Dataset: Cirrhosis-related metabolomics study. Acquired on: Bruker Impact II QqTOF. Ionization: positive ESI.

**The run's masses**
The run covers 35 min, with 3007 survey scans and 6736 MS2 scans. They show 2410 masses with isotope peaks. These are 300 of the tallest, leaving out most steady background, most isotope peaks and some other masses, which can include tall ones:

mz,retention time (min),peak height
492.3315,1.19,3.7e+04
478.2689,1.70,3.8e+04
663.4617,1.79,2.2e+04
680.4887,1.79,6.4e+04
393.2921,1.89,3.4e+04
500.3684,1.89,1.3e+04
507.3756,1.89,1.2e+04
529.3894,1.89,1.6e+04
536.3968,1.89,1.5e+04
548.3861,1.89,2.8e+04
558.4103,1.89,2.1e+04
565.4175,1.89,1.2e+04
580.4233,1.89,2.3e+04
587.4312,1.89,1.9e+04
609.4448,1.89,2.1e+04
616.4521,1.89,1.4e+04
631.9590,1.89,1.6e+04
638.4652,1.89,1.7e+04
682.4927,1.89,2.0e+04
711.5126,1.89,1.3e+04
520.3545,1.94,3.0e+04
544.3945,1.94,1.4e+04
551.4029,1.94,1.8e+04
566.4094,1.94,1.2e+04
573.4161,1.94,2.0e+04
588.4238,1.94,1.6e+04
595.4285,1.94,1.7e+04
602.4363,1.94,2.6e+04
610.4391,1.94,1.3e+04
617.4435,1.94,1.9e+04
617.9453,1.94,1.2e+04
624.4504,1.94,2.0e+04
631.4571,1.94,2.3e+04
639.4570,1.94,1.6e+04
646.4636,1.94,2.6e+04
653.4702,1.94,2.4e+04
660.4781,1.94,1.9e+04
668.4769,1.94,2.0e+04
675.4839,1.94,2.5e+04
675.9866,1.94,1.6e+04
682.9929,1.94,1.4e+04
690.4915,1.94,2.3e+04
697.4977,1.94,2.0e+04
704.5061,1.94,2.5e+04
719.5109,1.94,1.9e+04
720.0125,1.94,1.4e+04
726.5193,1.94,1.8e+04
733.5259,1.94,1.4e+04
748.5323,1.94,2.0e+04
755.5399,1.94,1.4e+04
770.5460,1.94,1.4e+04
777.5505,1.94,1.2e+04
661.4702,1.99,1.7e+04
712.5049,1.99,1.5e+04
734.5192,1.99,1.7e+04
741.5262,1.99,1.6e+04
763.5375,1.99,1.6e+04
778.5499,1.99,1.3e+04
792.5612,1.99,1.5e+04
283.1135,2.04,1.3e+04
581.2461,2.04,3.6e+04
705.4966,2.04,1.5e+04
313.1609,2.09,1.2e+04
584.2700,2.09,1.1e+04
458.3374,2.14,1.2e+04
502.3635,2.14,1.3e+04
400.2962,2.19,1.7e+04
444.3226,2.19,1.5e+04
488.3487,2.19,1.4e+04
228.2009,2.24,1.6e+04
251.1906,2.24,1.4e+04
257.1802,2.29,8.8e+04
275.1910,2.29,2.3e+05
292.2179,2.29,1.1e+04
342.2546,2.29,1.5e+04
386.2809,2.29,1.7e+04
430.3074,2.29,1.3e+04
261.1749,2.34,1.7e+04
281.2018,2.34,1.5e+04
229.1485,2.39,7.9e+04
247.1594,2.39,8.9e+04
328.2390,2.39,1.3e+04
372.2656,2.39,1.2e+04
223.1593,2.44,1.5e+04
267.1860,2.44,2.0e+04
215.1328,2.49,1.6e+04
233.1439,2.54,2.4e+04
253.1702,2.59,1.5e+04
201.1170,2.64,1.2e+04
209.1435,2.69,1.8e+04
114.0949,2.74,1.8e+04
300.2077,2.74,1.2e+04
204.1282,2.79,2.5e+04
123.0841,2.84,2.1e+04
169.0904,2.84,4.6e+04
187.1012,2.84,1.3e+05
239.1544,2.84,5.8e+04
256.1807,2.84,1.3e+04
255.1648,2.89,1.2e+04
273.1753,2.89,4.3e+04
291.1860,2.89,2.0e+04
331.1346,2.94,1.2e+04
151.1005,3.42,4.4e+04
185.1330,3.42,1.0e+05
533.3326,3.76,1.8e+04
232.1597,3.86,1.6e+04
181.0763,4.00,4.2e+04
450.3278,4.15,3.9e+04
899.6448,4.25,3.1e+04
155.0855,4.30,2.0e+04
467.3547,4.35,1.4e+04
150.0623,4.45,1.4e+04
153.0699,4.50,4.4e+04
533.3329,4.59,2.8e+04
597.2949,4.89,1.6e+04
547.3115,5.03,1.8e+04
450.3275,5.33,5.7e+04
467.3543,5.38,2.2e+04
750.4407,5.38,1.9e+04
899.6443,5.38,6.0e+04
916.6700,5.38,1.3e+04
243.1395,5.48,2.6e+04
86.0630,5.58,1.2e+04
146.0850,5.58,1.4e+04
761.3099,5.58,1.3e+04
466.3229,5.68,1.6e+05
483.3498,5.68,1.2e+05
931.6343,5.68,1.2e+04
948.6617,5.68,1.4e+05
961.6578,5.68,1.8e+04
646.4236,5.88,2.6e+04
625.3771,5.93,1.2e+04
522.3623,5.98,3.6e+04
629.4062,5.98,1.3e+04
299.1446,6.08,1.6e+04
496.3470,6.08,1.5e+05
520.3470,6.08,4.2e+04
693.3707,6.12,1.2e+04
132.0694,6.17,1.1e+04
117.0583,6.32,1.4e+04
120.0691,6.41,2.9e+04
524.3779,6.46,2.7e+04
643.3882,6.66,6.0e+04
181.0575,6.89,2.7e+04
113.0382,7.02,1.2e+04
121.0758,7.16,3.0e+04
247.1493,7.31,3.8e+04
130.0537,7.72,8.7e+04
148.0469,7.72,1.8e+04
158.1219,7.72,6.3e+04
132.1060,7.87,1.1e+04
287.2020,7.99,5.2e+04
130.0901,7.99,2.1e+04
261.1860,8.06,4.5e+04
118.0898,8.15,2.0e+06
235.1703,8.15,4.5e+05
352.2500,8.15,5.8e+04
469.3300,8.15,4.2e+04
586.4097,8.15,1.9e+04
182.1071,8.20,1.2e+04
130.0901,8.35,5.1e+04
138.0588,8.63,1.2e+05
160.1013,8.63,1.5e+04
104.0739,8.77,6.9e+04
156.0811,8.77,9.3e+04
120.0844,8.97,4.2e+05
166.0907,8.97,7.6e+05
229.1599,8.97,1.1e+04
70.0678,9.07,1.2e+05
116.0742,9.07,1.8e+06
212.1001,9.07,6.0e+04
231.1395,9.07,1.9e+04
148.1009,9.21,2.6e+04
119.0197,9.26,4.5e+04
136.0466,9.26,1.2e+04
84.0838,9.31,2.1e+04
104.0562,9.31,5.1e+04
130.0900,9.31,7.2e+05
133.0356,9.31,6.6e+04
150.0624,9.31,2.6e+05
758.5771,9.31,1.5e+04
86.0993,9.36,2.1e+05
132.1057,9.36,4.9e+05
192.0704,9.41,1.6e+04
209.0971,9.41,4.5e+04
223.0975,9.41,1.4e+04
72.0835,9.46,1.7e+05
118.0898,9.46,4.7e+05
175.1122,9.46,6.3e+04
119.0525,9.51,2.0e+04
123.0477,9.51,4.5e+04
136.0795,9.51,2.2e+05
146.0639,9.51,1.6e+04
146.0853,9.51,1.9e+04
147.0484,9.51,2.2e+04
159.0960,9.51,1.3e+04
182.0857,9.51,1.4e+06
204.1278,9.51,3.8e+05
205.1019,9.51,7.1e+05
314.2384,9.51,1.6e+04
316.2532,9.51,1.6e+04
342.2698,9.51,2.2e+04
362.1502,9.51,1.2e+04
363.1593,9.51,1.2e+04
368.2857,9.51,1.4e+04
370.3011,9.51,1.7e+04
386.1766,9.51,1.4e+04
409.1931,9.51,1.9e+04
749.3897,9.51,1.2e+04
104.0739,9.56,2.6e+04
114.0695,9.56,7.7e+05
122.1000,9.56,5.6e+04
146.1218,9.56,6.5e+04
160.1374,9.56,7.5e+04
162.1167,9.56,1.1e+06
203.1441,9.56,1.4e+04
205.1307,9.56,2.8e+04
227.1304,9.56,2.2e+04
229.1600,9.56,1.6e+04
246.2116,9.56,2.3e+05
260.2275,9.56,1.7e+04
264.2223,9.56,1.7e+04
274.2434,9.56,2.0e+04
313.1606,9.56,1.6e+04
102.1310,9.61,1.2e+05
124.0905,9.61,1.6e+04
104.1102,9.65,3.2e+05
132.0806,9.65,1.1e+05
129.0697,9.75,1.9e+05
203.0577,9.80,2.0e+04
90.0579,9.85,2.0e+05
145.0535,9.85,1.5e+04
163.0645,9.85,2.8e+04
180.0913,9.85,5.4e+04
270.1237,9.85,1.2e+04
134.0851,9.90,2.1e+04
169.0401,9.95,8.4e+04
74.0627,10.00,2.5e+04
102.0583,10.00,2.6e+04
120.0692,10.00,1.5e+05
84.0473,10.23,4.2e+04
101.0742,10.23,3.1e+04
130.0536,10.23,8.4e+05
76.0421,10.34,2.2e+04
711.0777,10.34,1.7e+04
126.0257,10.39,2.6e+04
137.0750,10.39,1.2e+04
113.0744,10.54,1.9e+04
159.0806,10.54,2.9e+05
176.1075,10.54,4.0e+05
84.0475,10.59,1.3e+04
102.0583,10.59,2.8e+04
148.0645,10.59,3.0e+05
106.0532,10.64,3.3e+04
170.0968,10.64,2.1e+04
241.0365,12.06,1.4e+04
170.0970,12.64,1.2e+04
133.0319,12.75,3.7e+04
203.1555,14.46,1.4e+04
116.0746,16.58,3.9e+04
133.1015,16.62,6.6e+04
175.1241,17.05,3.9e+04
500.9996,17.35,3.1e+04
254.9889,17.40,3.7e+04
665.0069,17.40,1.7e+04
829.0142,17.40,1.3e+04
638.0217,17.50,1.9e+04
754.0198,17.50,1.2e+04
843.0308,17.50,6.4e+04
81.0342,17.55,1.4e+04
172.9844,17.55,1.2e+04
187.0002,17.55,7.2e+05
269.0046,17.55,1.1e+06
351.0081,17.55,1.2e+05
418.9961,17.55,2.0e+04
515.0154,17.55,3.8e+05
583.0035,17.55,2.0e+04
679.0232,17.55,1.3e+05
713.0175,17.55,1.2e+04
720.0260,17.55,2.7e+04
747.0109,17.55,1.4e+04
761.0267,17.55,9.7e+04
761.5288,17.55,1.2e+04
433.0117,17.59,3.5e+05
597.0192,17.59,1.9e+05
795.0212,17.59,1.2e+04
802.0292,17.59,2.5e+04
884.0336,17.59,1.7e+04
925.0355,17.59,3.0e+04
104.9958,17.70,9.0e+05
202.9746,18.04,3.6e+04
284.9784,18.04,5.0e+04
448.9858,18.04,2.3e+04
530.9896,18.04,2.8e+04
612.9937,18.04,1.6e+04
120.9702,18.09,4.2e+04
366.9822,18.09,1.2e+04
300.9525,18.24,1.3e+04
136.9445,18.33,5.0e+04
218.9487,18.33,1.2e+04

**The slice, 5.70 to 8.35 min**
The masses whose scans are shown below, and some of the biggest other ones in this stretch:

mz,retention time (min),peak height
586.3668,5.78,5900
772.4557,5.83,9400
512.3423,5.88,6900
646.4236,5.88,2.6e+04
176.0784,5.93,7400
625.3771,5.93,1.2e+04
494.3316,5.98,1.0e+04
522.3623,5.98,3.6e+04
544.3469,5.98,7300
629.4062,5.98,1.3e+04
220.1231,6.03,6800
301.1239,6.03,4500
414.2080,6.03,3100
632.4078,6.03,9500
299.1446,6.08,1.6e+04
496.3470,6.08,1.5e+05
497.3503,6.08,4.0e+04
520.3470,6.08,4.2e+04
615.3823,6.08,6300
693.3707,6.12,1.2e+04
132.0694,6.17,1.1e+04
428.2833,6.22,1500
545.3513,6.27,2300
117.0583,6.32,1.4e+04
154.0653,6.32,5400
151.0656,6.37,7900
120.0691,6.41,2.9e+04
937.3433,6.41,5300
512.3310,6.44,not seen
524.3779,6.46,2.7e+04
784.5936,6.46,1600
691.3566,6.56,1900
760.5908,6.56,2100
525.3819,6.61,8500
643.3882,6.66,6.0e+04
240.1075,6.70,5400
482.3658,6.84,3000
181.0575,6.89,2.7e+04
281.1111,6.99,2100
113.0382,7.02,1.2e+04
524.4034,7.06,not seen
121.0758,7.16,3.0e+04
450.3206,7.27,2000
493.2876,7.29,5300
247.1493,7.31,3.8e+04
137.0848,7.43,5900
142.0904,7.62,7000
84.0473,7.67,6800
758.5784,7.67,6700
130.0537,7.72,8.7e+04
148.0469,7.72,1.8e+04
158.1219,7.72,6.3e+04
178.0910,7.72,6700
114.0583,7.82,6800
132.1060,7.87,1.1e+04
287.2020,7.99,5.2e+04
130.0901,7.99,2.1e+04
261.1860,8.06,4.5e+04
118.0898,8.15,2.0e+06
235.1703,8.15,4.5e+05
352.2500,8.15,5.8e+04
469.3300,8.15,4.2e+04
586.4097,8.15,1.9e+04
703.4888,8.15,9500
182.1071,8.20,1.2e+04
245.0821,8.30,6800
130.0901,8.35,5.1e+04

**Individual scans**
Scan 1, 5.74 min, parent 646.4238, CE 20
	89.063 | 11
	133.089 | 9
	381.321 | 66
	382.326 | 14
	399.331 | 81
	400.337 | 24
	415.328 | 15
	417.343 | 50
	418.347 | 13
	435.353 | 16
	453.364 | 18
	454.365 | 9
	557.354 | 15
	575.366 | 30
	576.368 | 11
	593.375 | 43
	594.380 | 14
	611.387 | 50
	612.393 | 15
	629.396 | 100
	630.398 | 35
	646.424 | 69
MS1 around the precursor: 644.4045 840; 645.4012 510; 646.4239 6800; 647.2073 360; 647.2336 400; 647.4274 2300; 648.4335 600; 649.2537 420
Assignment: Tentative composition C33H60NO11+. Likely class: Steroids and steroid derivatives.
Peak assignments:
  m/z 646.424 C33H60NO11+ (precursor)
  m/z 629.396 C33H57O11+ loss of NH3
  m/z 593.375 C33H53O9+ loss of 2 H2O + NH3

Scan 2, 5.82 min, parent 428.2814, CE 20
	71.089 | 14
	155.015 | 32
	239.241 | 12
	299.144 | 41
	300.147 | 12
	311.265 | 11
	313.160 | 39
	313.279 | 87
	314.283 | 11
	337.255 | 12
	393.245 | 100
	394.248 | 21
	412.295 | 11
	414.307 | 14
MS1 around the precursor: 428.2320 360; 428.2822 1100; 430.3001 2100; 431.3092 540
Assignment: Tentative composition C19H43NO7P+. Another ion of the same compound would help confirm this. Some main peaks are unassigned, so the spectrum may be mixed.

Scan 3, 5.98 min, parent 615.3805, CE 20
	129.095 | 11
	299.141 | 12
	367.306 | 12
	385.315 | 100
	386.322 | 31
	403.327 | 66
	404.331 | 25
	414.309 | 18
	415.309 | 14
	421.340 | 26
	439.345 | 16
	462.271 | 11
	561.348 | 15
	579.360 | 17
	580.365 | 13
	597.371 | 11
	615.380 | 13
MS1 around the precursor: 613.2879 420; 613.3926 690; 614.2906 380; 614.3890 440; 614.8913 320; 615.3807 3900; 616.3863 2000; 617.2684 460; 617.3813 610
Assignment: C32H55O11+; most likely C32H54O11 as [M+H]+. No structure assigned. Likely class: Steroids and steroid derivatives. This scan alone may not settle the call.
Peak assignments:
  m/z 615.380 C32H55O11+ (precursor)
  m/z 579.360 C32H51O9+ loss of 2 H2O
  m/z 561.348 C32H49O8+ loss of 3 H2O
  m/z 439.345 C26H47O5+
  m/z 415.309 C23H43O6+
  m/z 385.315 C26H41O2+
  m/z 299.141 C22H19O+

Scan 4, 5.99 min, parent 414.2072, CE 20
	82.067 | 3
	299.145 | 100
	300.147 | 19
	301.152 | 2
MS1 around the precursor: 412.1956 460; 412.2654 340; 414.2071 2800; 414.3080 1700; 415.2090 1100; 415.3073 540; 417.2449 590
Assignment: Tentative composition C22H28N3O5+.

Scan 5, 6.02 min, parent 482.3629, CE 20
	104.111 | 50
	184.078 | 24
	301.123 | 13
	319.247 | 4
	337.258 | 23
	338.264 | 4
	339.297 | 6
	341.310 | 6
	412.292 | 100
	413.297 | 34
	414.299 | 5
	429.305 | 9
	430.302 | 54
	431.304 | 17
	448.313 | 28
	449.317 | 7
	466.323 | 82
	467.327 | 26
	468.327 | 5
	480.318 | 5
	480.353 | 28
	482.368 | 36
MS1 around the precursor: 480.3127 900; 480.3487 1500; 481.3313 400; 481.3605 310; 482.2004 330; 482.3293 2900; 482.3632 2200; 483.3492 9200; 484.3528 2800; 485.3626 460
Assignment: The ion is C24H53NO6P+. This scan alone may not settle the call. Some main peaks are unassigned, so the spectrum may be mixed. The spectrum may be mixed.

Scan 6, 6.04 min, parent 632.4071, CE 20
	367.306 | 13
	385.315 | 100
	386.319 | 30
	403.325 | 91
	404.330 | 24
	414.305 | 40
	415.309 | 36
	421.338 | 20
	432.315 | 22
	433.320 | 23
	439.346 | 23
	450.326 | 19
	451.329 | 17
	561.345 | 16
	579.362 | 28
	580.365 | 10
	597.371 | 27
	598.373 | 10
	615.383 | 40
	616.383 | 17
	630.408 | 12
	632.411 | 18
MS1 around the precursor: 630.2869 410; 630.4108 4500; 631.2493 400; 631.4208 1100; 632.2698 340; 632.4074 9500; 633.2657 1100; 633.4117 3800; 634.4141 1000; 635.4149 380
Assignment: Appears at about the same time as scan 3, and the two masses fit one molecule, C32H54O11, as [M+H]+ there and [M+NH4]+ here. That would make the ion C32H58NO11+.
Peak assignments:
  m/z 561.345 C32H49O8+
  m/z 451.329 C23H47O8+
  m/z 450.326 C26H44NO5+
  m/z 415.309 C23H43O6+

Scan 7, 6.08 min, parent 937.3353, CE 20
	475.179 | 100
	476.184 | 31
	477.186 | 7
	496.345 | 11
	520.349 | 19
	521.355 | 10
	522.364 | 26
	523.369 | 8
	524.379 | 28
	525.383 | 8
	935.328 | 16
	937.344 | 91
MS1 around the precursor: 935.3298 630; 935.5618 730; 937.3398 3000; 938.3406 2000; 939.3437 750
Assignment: Tentatively Bilirubin diglucuronide, C=CC1=C(C)C(=Cc2[nH]c(Cc3[nH]c(C=C4NC(=O)C(C)=C4C=C)c(C)c3CCC(=O)OC3OC(C(=O)O)C(O)C(O)C3O)c(CCC(=O)OC3OC(C(=O)O)C(O)C(O)C3O)c2C)NC1=O or a related isomer (C45H52N4O18, [M+H]+).

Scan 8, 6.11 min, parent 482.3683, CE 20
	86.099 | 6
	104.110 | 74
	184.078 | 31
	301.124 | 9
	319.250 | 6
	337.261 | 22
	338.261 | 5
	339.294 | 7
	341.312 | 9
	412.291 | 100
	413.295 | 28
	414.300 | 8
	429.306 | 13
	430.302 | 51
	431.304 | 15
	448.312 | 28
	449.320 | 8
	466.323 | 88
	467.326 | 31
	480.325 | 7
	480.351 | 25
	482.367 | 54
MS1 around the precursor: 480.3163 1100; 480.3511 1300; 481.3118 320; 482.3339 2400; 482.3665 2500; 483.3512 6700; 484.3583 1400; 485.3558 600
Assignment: Tentative composition C24H52NO8+. The call may need more than this one scan. Some main peaks are unassigned, so the spectrum may be mixed.

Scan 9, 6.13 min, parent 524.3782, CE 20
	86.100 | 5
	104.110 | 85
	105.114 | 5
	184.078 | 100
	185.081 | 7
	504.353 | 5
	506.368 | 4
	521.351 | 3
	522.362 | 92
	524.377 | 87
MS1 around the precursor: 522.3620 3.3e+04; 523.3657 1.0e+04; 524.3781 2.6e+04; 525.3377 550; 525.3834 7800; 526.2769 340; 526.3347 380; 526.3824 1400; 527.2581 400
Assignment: The ion is C26H55NO7P+.

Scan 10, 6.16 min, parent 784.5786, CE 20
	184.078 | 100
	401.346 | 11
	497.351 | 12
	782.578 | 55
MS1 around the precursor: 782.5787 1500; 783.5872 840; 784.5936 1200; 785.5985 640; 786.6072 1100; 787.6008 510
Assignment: C44H83NO8P+; most likely C44H82NO8P as [M+H]+. No structure assigned.
Peak assignments:
  m/z 401.346 C27H45O2+
  m/z 184.078 C12H10NO+

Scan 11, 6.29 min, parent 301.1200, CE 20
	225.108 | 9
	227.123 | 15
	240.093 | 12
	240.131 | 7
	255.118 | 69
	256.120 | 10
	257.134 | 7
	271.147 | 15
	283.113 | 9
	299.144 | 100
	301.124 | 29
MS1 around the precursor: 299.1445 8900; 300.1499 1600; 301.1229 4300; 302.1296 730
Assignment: Tentative composition C16H17N2O4+. The call may need more than this one scan.

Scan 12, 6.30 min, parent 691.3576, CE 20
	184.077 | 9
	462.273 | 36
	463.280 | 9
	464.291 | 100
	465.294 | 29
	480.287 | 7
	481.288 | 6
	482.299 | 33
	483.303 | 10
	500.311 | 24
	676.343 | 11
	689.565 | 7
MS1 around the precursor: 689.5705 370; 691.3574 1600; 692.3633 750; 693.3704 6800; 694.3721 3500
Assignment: C34H56KN2O10+; most likely C34H56N2O10 as [M+K]+. No structure assigned. Likely class: Steroids and steroid derivatives. Another ion of the same compound would help confirm this.
Peak assignments:
  m/z 480.287 C28H43KNO3+
  m/z 184.077 C12H10NO+

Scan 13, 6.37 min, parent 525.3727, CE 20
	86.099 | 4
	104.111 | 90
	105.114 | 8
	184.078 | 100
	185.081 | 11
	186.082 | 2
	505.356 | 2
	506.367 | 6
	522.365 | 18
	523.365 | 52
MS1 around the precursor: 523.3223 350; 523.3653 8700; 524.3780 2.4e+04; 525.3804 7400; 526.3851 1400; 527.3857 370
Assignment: The ion is C26H55NO7P+. The selected precursor is its M+1 isotope peak.

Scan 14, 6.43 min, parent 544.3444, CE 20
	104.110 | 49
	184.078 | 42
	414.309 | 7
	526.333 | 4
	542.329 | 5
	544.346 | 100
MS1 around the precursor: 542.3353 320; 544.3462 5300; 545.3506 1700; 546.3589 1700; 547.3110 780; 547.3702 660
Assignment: Tentative composition C28H51NO7P+. Likely class: Glycerophospholipids.
Peak assignments:
  m/z 544.346 C28H51NO7P+ (precursor)
  m/z 526.333 C28H49NO6P+ loss of H2O
  m/z 414.309 C23H45NO3P+
  m/z 184.078 C12H10NO+

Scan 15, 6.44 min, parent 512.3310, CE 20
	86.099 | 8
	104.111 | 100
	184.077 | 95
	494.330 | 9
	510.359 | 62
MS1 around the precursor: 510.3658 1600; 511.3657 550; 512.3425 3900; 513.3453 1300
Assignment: The ion is C24H51NO8P+.

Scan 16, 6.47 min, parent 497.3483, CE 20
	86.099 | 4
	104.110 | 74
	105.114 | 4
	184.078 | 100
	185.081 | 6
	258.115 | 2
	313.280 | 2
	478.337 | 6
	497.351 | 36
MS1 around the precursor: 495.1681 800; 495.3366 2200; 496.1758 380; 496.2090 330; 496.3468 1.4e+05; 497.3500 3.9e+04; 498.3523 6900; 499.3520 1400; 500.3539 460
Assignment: Tentative composition C24H51NO7P+. The selected precursor is its M+1 isotope peak.

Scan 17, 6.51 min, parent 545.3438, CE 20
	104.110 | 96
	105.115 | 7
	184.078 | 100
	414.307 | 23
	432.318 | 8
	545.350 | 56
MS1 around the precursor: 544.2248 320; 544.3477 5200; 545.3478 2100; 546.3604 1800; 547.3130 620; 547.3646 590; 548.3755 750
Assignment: Likely the lipid LPC 20:4 (C28H50NO7P, [M+H]+). The selected precursor is its M+1 isotope peak.

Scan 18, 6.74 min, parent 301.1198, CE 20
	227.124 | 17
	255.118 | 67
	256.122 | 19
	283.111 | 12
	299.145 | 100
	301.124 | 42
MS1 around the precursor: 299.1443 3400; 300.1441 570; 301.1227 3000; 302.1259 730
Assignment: Tentative composition C16H17N2O4+. Possibly formed in the source.

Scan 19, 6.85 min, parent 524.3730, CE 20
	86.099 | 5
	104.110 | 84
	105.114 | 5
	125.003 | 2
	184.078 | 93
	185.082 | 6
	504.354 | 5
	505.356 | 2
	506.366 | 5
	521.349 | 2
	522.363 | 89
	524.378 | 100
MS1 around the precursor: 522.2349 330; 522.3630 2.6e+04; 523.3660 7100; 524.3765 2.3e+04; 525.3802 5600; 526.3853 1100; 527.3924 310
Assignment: The ion is C26H55NO7P+.

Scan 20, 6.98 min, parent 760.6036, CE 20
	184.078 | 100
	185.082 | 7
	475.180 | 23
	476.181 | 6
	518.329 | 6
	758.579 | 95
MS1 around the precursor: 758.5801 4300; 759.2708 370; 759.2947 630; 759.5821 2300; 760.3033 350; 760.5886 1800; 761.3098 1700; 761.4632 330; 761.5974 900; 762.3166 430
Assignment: Tentative composition C43H85NO7P+. The selected precursor is its M+2 isotope peak.

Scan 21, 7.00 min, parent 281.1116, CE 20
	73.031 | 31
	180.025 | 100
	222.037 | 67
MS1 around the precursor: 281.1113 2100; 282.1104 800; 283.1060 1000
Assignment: The ion is C13H17N2O5+. This scan alone may not settle the call. Some main peaks are unassigned, so the spectrum may be mixed.

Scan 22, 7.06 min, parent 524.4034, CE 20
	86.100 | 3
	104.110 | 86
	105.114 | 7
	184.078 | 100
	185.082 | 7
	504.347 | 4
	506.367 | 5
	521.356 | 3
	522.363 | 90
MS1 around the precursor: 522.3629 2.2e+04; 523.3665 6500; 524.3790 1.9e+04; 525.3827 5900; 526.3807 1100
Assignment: Tentative composition C27H59NO6P+. Some main peaks are unassigned, so the spectrum may be mixed.

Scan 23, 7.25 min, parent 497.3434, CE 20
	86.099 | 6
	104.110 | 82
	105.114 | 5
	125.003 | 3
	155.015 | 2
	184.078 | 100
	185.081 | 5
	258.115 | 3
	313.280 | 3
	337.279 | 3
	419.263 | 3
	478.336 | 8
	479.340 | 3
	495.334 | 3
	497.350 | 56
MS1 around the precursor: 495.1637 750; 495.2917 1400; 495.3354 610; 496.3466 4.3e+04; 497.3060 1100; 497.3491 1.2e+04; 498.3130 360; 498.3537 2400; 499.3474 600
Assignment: Tentative composition C24H51NO7P+. The selected precursor is its M+1 isotope peak.

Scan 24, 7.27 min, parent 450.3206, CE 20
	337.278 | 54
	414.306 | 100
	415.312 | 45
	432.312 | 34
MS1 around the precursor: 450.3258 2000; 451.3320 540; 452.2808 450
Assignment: The ion is C26H44NO5+.
Peak assignments:
  m/z 432.312 C26H42NO4+ loss of H2O

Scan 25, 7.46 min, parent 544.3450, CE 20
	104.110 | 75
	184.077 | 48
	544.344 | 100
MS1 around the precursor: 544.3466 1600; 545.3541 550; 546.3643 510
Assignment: The ion is C28H51NO7P+. This scan alone may not settle the call.

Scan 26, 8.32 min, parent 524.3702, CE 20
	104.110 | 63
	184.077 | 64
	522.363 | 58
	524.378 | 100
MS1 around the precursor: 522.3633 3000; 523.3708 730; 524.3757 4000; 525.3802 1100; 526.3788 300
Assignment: The ion is C26H55NO7P+.

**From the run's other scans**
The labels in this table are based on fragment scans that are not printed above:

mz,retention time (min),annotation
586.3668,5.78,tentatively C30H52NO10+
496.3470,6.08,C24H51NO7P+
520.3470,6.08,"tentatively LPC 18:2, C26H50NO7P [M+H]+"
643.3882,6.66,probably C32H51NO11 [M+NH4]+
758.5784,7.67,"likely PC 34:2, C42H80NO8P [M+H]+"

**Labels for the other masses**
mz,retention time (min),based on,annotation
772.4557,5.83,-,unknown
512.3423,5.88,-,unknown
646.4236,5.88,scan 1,tentatively C33H60NO11+
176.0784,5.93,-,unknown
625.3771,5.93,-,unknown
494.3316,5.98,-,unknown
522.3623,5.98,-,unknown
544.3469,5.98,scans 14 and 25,tentatively C28H51NO7P+
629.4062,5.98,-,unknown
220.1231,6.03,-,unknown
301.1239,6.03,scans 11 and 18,tentatively C16H17N2O4+
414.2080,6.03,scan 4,tentatively C22H28N3O5+
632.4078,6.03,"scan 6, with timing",probably [M+NH4]+ of the molecule that gives 615.3823 (C32H54O11)
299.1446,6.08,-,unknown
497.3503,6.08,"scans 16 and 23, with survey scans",probably an isotope peak of 496.3470
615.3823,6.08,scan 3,probably C32H54O11 [M+H]+
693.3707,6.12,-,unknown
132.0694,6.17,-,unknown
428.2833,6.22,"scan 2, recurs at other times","tentatively C19H43NO7P+ (the spectrum may be mixed) (perhaps background, or a peak's tail)"
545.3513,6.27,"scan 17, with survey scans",probably an isotope peak of 544.3469
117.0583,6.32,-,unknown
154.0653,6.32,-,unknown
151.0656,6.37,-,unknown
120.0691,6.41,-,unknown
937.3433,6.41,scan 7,"tentatively Bilirubin diglucuronide or an isomer, C45H52N4O18 [M+H]+"
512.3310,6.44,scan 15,"probably C24H51NO8P+ (not in the survey scan, so doubtful)"
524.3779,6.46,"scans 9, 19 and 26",probably C26H55NO7P+
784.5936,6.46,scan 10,probably C44H82NO8P [M+H]+
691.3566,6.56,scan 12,probably C34H56N2O10 [M+K]+
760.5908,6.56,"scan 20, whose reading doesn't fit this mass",unknown
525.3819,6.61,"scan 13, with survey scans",probably an isotope peak of 524.3779
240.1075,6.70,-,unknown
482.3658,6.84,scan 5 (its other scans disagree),probably C24H53NO6P+ (the spectrum may be mixed)
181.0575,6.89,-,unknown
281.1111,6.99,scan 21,probably C13H17N2O5+ (the spectrum may be mixed)
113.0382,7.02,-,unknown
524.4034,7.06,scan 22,"tentatively C27H59NO6P+ (the spectrum may be mixed) (not in the survey scan, so doubtful)"
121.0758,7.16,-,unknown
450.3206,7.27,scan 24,C26H44NO5+
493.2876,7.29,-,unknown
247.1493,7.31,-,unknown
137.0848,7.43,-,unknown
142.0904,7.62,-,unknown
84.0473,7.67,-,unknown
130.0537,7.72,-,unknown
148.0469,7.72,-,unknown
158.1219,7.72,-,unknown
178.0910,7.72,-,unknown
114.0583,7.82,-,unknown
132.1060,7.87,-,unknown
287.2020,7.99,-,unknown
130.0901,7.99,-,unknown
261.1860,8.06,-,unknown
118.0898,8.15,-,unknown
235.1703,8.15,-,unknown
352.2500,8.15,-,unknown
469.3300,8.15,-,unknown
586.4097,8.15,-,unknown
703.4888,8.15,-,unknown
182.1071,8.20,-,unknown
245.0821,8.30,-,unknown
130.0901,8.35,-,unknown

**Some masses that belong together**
- At 6.08 min, 2 masses probably come from one molecule, C32H54O11: 615.3823 [M+H]+ and 632.4078 [M+NH4]+.